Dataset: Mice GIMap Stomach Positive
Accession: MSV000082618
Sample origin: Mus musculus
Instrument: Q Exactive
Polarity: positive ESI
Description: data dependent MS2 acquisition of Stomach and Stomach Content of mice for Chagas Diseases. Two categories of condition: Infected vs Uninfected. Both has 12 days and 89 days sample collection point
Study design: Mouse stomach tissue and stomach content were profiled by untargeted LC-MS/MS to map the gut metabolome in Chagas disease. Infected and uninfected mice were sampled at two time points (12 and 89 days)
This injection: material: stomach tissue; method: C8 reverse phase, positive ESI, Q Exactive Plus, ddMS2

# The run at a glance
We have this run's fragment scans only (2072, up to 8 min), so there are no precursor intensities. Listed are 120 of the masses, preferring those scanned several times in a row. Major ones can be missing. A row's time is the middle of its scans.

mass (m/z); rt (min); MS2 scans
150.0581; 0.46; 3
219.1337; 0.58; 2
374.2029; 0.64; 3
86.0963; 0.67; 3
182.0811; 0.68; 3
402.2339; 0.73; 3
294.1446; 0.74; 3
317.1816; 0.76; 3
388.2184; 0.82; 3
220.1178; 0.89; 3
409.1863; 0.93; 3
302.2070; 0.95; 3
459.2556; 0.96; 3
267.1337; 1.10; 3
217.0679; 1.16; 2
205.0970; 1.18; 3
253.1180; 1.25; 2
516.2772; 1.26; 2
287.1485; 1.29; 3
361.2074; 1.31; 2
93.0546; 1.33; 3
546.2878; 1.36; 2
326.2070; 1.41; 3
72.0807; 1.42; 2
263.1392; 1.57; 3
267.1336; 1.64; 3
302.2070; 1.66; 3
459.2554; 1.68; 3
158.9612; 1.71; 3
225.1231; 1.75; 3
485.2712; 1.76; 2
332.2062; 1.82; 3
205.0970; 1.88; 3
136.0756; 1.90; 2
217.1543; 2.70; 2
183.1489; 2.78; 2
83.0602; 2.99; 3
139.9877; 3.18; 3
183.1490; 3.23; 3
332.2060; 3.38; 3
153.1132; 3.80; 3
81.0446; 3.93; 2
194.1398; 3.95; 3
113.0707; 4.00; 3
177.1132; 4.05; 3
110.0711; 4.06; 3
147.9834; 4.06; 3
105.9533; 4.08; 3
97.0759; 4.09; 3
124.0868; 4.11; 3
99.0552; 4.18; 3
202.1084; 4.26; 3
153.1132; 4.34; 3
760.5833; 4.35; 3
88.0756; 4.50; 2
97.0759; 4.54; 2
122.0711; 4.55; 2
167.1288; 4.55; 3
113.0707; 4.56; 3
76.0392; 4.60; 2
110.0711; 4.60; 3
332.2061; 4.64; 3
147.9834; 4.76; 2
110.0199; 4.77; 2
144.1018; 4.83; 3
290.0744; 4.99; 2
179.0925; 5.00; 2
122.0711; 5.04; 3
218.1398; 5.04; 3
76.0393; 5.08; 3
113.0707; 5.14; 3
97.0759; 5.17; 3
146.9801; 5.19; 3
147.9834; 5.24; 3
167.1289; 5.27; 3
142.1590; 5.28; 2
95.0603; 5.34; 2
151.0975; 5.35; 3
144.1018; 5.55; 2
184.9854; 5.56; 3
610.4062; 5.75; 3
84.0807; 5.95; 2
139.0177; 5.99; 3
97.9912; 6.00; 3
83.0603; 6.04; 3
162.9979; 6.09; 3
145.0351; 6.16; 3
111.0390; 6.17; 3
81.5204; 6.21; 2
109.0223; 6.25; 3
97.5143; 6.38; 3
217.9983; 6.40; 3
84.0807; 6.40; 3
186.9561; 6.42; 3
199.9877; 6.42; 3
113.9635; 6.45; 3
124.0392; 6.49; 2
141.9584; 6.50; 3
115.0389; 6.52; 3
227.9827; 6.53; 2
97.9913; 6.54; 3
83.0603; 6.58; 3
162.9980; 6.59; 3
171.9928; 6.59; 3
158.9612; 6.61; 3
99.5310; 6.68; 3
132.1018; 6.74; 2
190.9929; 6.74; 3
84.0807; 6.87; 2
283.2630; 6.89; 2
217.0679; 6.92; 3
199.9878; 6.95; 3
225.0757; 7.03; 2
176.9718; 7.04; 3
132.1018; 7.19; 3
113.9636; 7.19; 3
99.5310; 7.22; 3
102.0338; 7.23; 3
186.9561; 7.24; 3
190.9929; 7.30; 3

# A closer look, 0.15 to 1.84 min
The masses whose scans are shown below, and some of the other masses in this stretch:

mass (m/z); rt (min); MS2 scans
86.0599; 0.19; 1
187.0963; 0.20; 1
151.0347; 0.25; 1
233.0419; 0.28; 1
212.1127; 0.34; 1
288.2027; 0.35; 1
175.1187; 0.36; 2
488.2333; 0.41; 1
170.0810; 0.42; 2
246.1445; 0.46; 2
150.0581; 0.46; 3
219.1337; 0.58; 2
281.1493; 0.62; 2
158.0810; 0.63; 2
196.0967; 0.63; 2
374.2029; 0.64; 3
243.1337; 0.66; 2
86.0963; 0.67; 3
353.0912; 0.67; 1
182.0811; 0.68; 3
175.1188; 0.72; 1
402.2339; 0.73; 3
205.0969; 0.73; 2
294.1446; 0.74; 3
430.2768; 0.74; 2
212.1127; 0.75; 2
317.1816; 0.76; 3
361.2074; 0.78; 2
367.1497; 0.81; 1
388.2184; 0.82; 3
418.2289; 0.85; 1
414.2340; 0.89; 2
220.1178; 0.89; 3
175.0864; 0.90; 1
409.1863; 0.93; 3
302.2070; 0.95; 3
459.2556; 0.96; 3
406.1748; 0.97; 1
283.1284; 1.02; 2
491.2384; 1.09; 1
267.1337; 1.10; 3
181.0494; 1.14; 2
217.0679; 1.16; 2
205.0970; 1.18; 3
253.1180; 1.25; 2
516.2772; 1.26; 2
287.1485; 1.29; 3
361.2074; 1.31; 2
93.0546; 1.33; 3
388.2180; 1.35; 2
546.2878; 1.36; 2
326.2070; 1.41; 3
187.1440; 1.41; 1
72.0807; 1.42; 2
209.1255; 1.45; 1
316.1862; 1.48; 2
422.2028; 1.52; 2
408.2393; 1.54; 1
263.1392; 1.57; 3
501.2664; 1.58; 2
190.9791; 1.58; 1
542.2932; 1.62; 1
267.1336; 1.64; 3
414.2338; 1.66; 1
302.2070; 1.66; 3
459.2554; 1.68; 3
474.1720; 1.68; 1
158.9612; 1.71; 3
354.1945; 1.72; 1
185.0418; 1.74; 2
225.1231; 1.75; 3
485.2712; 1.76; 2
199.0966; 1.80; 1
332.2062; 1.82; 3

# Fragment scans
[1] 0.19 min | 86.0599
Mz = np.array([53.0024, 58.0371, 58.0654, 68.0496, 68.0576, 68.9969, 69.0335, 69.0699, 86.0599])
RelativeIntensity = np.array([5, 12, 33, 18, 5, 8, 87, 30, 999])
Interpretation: Losses from the precursor: NH3 to 69.0335, H2O to 68.0496, CO to 58.0654. Fragments: 69.0335 C4H5O+, 68.0496 C4H6N+, 58.0654 C3H8N+. [M+H]+ of C4H7NO; best candidate, uncertain: 2-Pyrrolidinone, OC1=NCCC1. (p = 0.63).
Possible structures (probability):
- 2-Pyrrolidinone, OC1=NCCC1 as [M+H]+: 0.63
- gamma-Aminobutyric acid, NCCCC(=O)O as [M+H-H2O]+: 0.05
- not listed: 0.32

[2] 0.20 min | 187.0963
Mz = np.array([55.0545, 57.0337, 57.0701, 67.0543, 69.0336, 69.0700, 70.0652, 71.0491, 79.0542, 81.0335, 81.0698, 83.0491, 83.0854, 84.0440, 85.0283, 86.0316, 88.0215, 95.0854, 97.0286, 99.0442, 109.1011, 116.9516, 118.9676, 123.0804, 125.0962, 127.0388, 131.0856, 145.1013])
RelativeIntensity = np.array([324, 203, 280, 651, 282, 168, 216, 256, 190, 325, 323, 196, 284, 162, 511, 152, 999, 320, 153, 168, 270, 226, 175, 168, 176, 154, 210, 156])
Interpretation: Losses from the precursor: CH2O2 + H2O to 123.0804, C5H8O4 to 55.0545. Fragments with one fitting formula: 85.0283 C4H5O2+, 81.0698 C6H9+, 81.0335 C5H5O+, 67.0543 C5H7+, 55.0545 C4H7+. No confident formula. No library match.

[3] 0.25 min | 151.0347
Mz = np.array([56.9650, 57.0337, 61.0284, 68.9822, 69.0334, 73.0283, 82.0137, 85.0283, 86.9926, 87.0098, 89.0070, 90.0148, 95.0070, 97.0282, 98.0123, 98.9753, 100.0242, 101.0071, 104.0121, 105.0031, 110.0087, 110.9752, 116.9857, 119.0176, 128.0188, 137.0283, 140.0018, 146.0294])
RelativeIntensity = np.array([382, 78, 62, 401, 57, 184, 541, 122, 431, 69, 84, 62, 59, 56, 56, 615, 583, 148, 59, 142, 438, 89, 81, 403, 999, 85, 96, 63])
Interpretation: Fragments with one fitting formula: 97.0282 C5H5O2+, 85.0283 C4H5O2+, 73.0283 C3H5O2+, 69.0334 C4H5O+, 61.0284 C2H5O2+. No confident formula. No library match.

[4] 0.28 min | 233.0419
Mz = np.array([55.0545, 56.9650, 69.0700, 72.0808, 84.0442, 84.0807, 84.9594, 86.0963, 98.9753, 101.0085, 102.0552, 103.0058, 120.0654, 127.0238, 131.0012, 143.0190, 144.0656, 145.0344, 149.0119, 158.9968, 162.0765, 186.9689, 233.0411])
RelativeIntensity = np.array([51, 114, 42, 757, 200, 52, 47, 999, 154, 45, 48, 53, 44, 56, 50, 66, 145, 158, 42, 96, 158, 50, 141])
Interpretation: Fragments with one fitting formula: 144.0656 C6H10NO3+, 84.0807 C5H10N+, 84.0442 C4H6NO+, 72.0808 C4H10N+, 55.0545 C4H7+. Often a marker: 84.0442 (glutamate or glutamine fragment); isomers are possible. No confident formula. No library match.

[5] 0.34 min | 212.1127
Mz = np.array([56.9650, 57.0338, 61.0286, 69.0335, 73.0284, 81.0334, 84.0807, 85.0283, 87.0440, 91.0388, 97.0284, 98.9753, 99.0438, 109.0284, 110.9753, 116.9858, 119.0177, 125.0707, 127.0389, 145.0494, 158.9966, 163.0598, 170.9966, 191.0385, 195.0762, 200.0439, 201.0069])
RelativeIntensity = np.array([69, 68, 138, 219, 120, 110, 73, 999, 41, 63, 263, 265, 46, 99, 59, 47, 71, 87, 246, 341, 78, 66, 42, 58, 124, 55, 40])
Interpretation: Fragments: 145.0494 C6H9O4+, 85.0283 C4H5O2+. [M+NH4]+ of C7H14O6; a weak lead is Methyl beta-galactoside, COC1OC(CO)C(O)C(O)C1O or something close to it. (p = 0.65) Class: Organooxygen compounds.

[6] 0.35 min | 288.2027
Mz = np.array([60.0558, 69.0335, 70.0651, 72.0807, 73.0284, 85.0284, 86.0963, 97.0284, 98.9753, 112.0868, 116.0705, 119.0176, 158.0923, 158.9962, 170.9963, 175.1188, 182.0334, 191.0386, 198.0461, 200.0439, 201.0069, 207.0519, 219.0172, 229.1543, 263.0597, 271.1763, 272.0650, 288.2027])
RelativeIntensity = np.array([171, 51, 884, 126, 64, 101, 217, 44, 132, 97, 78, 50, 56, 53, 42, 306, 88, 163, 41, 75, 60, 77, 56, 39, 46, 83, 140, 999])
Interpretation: Peaks explained: 175.1188 C6H15N4O2+, 112.0868 C5H10N3+, 86.0963 C5H12N+, 85.0284 C4H5O2+, 72.0807 C4H10N+, 70.0651 C4H8N+. Ion C12H26N5O3+, likely [M+H]+ of C12H25N5O3; structure open. (p = 0.78)

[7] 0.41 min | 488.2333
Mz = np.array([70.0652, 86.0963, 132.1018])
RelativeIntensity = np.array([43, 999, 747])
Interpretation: Fragments with one fitting formula: 132.1018 C6H14NO2+, 86.0963 C5H12N+. Often a marker: 86.0963 (leucine or isoleucine immonium); isomers are possible. No confident formula. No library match.

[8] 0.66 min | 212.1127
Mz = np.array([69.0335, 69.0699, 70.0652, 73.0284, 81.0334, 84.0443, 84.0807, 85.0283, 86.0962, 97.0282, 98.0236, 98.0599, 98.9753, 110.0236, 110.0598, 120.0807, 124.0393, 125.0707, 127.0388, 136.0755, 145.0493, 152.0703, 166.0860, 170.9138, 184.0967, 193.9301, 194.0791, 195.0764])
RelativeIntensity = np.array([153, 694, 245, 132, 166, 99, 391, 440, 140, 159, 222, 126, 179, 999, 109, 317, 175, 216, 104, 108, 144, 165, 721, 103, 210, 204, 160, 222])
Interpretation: Tentative composition C7H18NO6+. (p = 0.71).
Possible structures for C7H14O6 [M+NH4]+ (probability):
- Methyl beta-galactoside, COC1OC(CO)C(O)C(O)C1O: 0.18
- not listed: 0.82

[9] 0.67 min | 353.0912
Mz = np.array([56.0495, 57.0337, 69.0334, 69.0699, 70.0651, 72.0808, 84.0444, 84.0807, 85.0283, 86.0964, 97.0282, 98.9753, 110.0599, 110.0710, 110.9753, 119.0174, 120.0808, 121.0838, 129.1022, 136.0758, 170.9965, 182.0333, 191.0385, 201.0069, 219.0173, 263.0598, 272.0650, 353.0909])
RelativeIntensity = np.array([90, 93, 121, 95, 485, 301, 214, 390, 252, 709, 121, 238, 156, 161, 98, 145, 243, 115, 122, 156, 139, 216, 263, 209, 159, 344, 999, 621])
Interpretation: Losses from the precursor: C6H10O5 to 191.0385. Fragments with one fitting formula: 86.0964 C5H12N+, 85.0283 C4H5O2+, 84.0807 C5H10N+, 72.0808 C4H10N+, 70.0651 C4H8N+. Often a marker: 86.0964 (leucine or isoleucine immonium), 84.0807 (lysine or pipecolate immonium), 70.0651 (proline immonium); isomers are possible. No confident formula. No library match.

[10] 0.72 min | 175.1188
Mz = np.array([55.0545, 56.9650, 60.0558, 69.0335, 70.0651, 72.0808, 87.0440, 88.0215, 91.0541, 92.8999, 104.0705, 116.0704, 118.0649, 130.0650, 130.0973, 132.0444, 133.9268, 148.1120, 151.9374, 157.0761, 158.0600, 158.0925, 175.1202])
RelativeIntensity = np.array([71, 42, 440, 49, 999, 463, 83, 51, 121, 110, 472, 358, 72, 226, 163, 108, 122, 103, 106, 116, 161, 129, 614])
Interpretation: Losses from the precursor: NH3 to 158.0925, CH3NO to 130.0973. Fragment formulas: 104.0705 C4H10NO2+, 70.0651 C4H8N+. [M+H]+ of C6H14N4O2; best candidate, uncertain: Arginine, NC(N)=NCCCC(N)C(=O)O. (p = 0.58). Class: Carboxylic acids and derivatives.
Possible structures for C6H14N4O2 [M+H]+ (probability):
- Arginine, NC(N)=NCCCC(N)C(=O)O: 0.58
- not listed: 0.42

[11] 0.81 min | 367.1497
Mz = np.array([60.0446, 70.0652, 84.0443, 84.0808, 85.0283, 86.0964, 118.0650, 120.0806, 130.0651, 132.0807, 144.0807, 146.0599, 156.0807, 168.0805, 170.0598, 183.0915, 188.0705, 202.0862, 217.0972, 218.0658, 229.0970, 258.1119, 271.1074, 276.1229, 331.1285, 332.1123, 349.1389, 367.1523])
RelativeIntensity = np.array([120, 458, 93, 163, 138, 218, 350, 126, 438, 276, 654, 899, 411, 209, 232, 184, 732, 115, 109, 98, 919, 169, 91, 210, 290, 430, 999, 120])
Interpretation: Losses from the precursor: H2O to 349.1389, H2O + NH3 to 332.1123, 2 H2O to 331.1285. Assigned product ions: 349.1389 C17H21N2O6+, 229.0970 C13H13N2O2+, 146.0599 C9H8NO+. [M+H]+ of C17H22N2O7; best candidate, uncertain: 1-beta-D-Glucopyranosyl-L-tryptophan, NC(Cc1cn(C2OC(CO)C(O)C(O)C2O)c2ccccc12)C(=O)O. (p = 0.68). Class: Nucleoside and nucleotide analogues.
Possible structures for C17H22N2O7 [M+H]+ (probability):
- 1-beta-D-Glucopyranosyl-L-tryptophan, NC(Cc1cn(C2OC(CO)C(O)C(O)C2O)c2ccccc12)C(=O)O: 0.68
- Tryptophan 2-C-mannoside, NC(Cc1c(C2OC(CO)C(O)C(O)C2O)[nH]c2ccccc12)C(=O)O: 0.09
- not listed: 0.23

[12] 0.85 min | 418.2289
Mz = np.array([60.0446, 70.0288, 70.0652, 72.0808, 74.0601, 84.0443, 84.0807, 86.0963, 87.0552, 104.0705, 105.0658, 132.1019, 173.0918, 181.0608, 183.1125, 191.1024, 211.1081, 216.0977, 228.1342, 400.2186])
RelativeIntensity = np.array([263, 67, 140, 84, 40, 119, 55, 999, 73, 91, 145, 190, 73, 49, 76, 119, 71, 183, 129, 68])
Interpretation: Fragment formulas: 132.1019 C6H14NO2+, 86.0963 C5H12N+, 60.0446 C2H6NO+. Ion C17H32N5O7+, likely [M+H]+ of C17H31N5O7; structure open. (p = 0.70)

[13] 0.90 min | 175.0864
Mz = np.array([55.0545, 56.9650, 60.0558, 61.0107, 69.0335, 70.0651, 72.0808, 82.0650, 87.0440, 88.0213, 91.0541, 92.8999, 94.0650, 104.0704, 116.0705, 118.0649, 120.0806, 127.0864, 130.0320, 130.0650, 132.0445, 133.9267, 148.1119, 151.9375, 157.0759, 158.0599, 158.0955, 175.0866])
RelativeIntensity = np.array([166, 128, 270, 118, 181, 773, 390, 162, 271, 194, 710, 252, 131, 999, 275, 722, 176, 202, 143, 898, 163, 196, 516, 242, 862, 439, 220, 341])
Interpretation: Losses from the precursor: NH3 to 158.0599, H2O to 157.0759, CH3NO to 130.0650. Peaks explained: 157.0759 C10H9N2+, 130.0650 C9H8N+. Ion C10H11N2O+, likely [M+H]+ of C10H10N2O; structure open. (p = 0.80)

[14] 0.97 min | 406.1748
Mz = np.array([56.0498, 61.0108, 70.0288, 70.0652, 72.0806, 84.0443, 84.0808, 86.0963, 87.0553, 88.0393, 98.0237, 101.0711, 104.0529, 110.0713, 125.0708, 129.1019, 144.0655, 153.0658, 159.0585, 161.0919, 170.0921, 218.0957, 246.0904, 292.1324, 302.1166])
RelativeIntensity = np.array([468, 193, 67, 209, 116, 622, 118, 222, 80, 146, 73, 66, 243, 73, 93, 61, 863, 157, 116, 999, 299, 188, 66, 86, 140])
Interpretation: Assigned product ions: 161.0919 C6H13N2O3+, 144.0655 C6H10NO3+. Ion C15H28N5O6S+, likely [M+H]+ of C15H27N5O6S; structure open. (p = 0.79)

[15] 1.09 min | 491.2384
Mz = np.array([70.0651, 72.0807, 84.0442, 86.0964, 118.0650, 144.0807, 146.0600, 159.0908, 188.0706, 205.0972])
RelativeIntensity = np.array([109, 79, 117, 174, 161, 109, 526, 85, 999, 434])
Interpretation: Ranked ion formulas (unconfirmed): C25H35N2O8+, score 0.64. If C25H35N2O8+: fragments: 205.0972 C11H13N2O2+, 188.0706 C11H10NO2+, 146.0600 C9H8NO+. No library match.

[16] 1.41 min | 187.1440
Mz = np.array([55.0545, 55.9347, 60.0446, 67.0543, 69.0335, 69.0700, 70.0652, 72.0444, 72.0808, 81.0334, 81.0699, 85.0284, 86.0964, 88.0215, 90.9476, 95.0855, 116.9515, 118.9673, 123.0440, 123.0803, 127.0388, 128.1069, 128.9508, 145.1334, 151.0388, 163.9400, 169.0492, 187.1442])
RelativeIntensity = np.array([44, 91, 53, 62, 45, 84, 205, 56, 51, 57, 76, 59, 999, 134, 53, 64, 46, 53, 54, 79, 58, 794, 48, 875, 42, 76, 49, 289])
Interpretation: Assigned product ions: 145.1334 C7H17N2O+, 86.0964 C5H12N+. Tentative: N-(5-acetamidopentyl)acetamide (C9H18N2O2, [M+H]+), CC(=O)NCCCCCNC(C)=O, or a close isomer.

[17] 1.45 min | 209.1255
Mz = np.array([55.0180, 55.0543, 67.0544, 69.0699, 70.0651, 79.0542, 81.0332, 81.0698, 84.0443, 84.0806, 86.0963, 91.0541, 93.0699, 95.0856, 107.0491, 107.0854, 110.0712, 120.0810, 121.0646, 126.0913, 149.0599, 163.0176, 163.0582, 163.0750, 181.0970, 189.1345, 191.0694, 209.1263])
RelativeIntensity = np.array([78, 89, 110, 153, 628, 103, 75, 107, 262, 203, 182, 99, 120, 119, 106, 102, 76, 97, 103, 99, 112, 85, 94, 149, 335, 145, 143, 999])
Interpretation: Comes out with scan 16, and the two masses fit one molecule, C9H18N2O2, as [M+H]+ there and [M+Na]+ here. [M+Na]+ of C9H18N2O2; best candidate, uncertain: N-(5-acetamidopentyl)acetamide, CC(=O)NCCCCCNC(C)=O. (p = 0.67) Class: Carboxylic acids and derivatives. This ion alone may not settle the call.

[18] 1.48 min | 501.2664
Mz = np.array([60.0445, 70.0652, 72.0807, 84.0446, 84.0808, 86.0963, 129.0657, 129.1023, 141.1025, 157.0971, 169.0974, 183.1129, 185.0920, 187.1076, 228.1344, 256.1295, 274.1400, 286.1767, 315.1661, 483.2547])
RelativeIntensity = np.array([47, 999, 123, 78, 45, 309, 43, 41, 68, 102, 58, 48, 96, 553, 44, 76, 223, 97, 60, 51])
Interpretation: Assigned product ions: 187.1076 C8H15N2O3+, 86.0963 C5H12N+, 70.0652 C4H8N+. Tentative composition C21H37N6O8+. (p = 0.62) Class: Polypeptides.

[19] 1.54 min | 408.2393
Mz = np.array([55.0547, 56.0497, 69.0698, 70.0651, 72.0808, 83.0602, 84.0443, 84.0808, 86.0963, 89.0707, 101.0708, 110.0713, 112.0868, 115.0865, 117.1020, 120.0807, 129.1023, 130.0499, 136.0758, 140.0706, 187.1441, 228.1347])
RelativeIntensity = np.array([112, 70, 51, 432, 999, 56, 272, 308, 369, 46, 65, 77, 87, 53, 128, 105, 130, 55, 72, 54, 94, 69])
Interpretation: Fragments with one fitting formula: 86.0963 C5H12N+, 84.0808 C5H10N+, 84.0443 C4H6NO+, 72.0808 C4H10N+, 70.0651 C4H8N+. Often a marker: 86.0963 (leucine or isoleucine immonium), 84.0808 (lysine or pipecolate immonium), 84.0443 (glutamate or glutamine fragment); isomers are possible. Ranked ion formulas (unconfirmed): C23H30N5O2+, score 0.13. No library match.

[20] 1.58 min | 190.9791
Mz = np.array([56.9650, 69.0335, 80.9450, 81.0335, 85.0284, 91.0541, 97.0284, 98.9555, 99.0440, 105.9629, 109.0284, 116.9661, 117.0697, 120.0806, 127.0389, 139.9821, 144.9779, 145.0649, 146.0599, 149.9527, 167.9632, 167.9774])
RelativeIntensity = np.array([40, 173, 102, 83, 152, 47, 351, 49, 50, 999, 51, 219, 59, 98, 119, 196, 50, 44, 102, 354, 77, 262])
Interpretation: No confident formula. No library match.

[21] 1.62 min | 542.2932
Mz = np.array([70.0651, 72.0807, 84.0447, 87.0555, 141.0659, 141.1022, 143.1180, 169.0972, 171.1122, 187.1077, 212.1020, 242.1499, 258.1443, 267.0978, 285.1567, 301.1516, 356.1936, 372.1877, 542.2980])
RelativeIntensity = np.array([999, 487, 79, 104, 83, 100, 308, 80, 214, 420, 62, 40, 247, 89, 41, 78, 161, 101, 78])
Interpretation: Assigned ions: 258.1443 C11H20N3O4+, 187.1077 C8H15N2O3+, 171.1122 C8H15N2O2+, 143.1180 C7H15N2O+, 72.0807 C4H10N+, 70.0651 C4H8N+. Ion C23H40N7O8+, likely [M+H]+ of C23H39N7O8; structure open. (p = 0.88) Class: Polypeptides.

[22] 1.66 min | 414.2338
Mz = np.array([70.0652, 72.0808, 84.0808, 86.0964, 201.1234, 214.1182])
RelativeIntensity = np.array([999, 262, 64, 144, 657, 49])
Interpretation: Peaks explained: 201.1234 C9H17N2O3+, 72.0808 C4H10N+, 70.0652 C4H8N+. Ion C18H32N5O6+, likely [M+H]+ of C18H31N5O6; structure open. (p = 0.73)

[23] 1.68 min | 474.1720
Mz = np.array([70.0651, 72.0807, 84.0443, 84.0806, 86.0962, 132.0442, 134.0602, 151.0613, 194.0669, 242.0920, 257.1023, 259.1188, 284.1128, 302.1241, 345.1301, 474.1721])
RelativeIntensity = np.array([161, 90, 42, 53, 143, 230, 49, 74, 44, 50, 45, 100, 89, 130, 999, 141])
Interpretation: Losses from the precursor: C5H7NO3 to 345.1301. Fragment formulas: 345.1301 C15H17N6O4+, 132.0442 C8H6NO+. [M+H]+ of C20H23N7O7, probably Folinic acid, Nc1nc(=O)c2c([nH]1)NCC(CNc1ccc(C(=O)NC(CCC(=O)O)C(=O)O)cc1)N2C=O. (p = 0.70).
Possible structures for C20H23N7O7 [M+H]+ (probability):
- Folinic acid, Nc1nc(=O)c2c([nH]1)NCC(CNc1ccc(C(=O)NC(CCC(=O)O)C(=O)O)cc1)N2C=O: 0.70
- not listed: 0.30

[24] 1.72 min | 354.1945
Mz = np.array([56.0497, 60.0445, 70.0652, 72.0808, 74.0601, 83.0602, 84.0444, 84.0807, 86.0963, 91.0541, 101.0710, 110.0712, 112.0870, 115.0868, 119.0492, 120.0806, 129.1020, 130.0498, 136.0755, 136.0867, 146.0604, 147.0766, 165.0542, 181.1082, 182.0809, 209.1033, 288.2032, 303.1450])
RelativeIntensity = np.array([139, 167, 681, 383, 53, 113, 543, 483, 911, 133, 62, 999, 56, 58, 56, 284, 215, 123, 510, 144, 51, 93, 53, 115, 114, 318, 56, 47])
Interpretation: Fragments with one fitting formula: 136.0755 C8H10NO+, 110.0712 C5H8N3+, 86.0963 C5H12N+, 84.0444 C4H6NO+, 70.0652 C4H8N+. Often a marker: 136.0755 (tyrosine immonium), 110.0712 (histidine immonium), 86.0963 (leucine or isoleucine immonium); isomers are possible. No confident formula. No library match.

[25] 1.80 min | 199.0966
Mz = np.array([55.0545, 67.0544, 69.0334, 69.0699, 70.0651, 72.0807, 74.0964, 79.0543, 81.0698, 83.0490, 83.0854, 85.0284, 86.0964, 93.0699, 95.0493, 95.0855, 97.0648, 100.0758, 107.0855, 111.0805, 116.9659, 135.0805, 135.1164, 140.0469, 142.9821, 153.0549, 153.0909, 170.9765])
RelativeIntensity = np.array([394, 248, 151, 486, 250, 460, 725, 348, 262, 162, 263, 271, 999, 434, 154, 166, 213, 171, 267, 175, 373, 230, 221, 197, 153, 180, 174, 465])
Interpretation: Losses from the precursor: CH2O2 to 153.0909, C2H6O to 153.0549, CH2O2 + H2O to 135.0805, C5H8O4 to 67.0544. Fragments with one fitting formula: 93.0699 C7H9+, 85.0284 C4H5O2+, 79.0543 C6H7+, 69.0699 C5H9+, 55.0545 C4H7+. No confident formula. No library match.

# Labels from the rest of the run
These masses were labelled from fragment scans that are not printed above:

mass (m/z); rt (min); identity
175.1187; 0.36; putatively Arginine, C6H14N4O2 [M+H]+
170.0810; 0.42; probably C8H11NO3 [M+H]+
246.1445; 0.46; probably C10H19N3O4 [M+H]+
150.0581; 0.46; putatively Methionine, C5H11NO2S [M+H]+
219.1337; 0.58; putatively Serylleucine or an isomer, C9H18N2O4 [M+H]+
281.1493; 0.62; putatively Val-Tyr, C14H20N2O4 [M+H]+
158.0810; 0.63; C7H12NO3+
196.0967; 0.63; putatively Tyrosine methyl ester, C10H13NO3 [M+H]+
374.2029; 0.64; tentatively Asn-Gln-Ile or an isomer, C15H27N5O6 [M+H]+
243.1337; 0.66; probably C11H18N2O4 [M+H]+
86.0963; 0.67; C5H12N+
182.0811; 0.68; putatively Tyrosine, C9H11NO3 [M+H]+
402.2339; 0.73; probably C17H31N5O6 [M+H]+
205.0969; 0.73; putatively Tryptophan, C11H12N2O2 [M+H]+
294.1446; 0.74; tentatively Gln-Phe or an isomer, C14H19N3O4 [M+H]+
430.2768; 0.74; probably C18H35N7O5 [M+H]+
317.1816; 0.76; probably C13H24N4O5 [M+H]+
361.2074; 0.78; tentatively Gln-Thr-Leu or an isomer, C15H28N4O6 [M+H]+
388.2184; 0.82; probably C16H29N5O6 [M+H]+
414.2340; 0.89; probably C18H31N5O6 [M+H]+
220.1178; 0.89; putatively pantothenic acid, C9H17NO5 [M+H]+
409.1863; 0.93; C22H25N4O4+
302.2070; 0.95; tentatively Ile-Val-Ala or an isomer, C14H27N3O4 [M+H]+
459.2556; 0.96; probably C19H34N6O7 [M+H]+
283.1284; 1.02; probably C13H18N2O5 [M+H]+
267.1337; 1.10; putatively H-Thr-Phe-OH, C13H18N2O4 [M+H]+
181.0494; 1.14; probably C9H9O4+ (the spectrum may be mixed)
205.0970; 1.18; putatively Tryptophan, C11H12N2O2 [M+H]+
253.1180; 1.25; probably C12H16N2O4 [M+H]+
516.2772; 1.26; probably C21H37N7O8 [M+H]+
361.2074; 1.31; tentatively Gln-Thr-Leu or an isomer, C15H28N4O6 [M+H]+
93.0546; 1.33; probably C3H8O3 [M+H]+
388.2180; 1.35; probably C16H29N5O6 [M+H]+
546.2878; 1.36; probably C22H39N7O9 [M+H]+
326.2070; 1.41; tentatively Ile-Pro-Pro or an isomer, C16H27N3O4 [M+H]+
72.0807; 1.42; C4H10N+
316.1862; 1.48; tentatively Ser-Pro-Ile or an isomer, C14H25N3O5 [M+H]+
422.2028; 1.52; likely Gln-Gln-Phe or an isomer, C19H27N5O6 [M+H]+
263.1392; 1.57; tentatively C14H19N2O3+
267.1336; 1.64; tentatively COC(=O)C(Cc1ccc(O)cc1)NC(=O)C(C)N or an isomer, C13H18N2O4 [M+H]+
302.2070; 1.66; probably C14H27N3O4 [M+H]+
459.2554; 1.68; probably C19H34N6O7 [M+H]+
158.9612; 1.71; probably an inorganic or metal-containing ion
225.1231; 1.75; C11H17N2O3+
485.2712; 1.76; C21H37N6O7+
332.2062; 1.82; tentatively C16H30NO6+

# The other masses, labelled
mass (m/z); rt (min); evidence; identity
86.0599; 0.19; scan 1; tentatively 2-Pyrrolidinone, C4H7NO [M+H]+
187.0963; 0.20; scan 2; no label
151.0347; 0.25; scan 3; no label
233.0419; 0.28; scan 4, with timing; probably [M+K]+ of the molecule that gives 212.1127 (tentatively Methyl beta-galactoside or an isomer)
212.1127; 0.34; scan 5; tentatively Methyl beta-galactoside or an isomer, C7H14O6 [M+NH4]+
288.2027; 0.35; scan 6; probably C12H25N5O3 [M+H]+
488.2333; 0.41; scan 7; no label
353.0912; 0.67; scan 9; no label
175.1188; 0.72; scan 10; tentatively Arginine, C6H14N4O2 [M+H]+
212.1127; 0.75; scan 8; tentatively C7H18NO6+
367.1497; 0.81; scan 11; tentatively 1-beta-D-Glucopyranosyl-L-tryptophan, C17H22N2O7 [M+H]+
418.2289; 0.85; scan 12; probably C17H31N5O7 [M+H]+
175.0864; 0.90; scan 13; probably C10H10N2O [M+H]+
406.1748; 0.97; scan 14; probably C15H27N5O6S [M+H]+
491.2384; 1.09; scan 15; no label
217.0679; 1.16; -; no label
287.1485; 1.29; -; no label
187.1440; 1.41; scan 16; tentatively N-(5-acetamidopentyl)acetamide or an isomer, C9H18N2O2 [M+H]+
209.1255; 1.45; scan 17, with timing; probably [M+Na]+ of the molecule that gives 187.1440 (tentatively N-(5-acetamidopentyl)acetamide or an isomer)
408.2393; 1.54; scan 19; no label
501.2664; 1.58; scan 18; tentatively C21H37N6O8+
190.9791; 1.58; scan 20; no label
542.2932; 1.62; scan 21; probably C23H39N7O8 [M+H]+
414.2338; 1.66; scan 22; probably C18H31N5O6 [M+H]+
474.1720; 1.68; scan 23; likely Folinic acid, C20H23N7O7 [M+H]+
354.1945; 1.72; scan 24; no label
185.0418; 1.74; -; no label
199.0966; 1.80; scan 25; no label

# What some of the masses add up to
- At 0.34 min, 2 masses probably come from one molecule, tentatively Methyl beta-galactoside or an isomer (C7H14O6): 212.1127 [M+NH4]+ and 233.0419 [M+K]+.
- At 1.41 min, 2 masses probably come from one molecule, tentatively N-(5-acetamidopentyl)acetamide or an isomer (C9H18N2O2): 187.1440 [M+H]+ and 209.1255 [M+Na]+.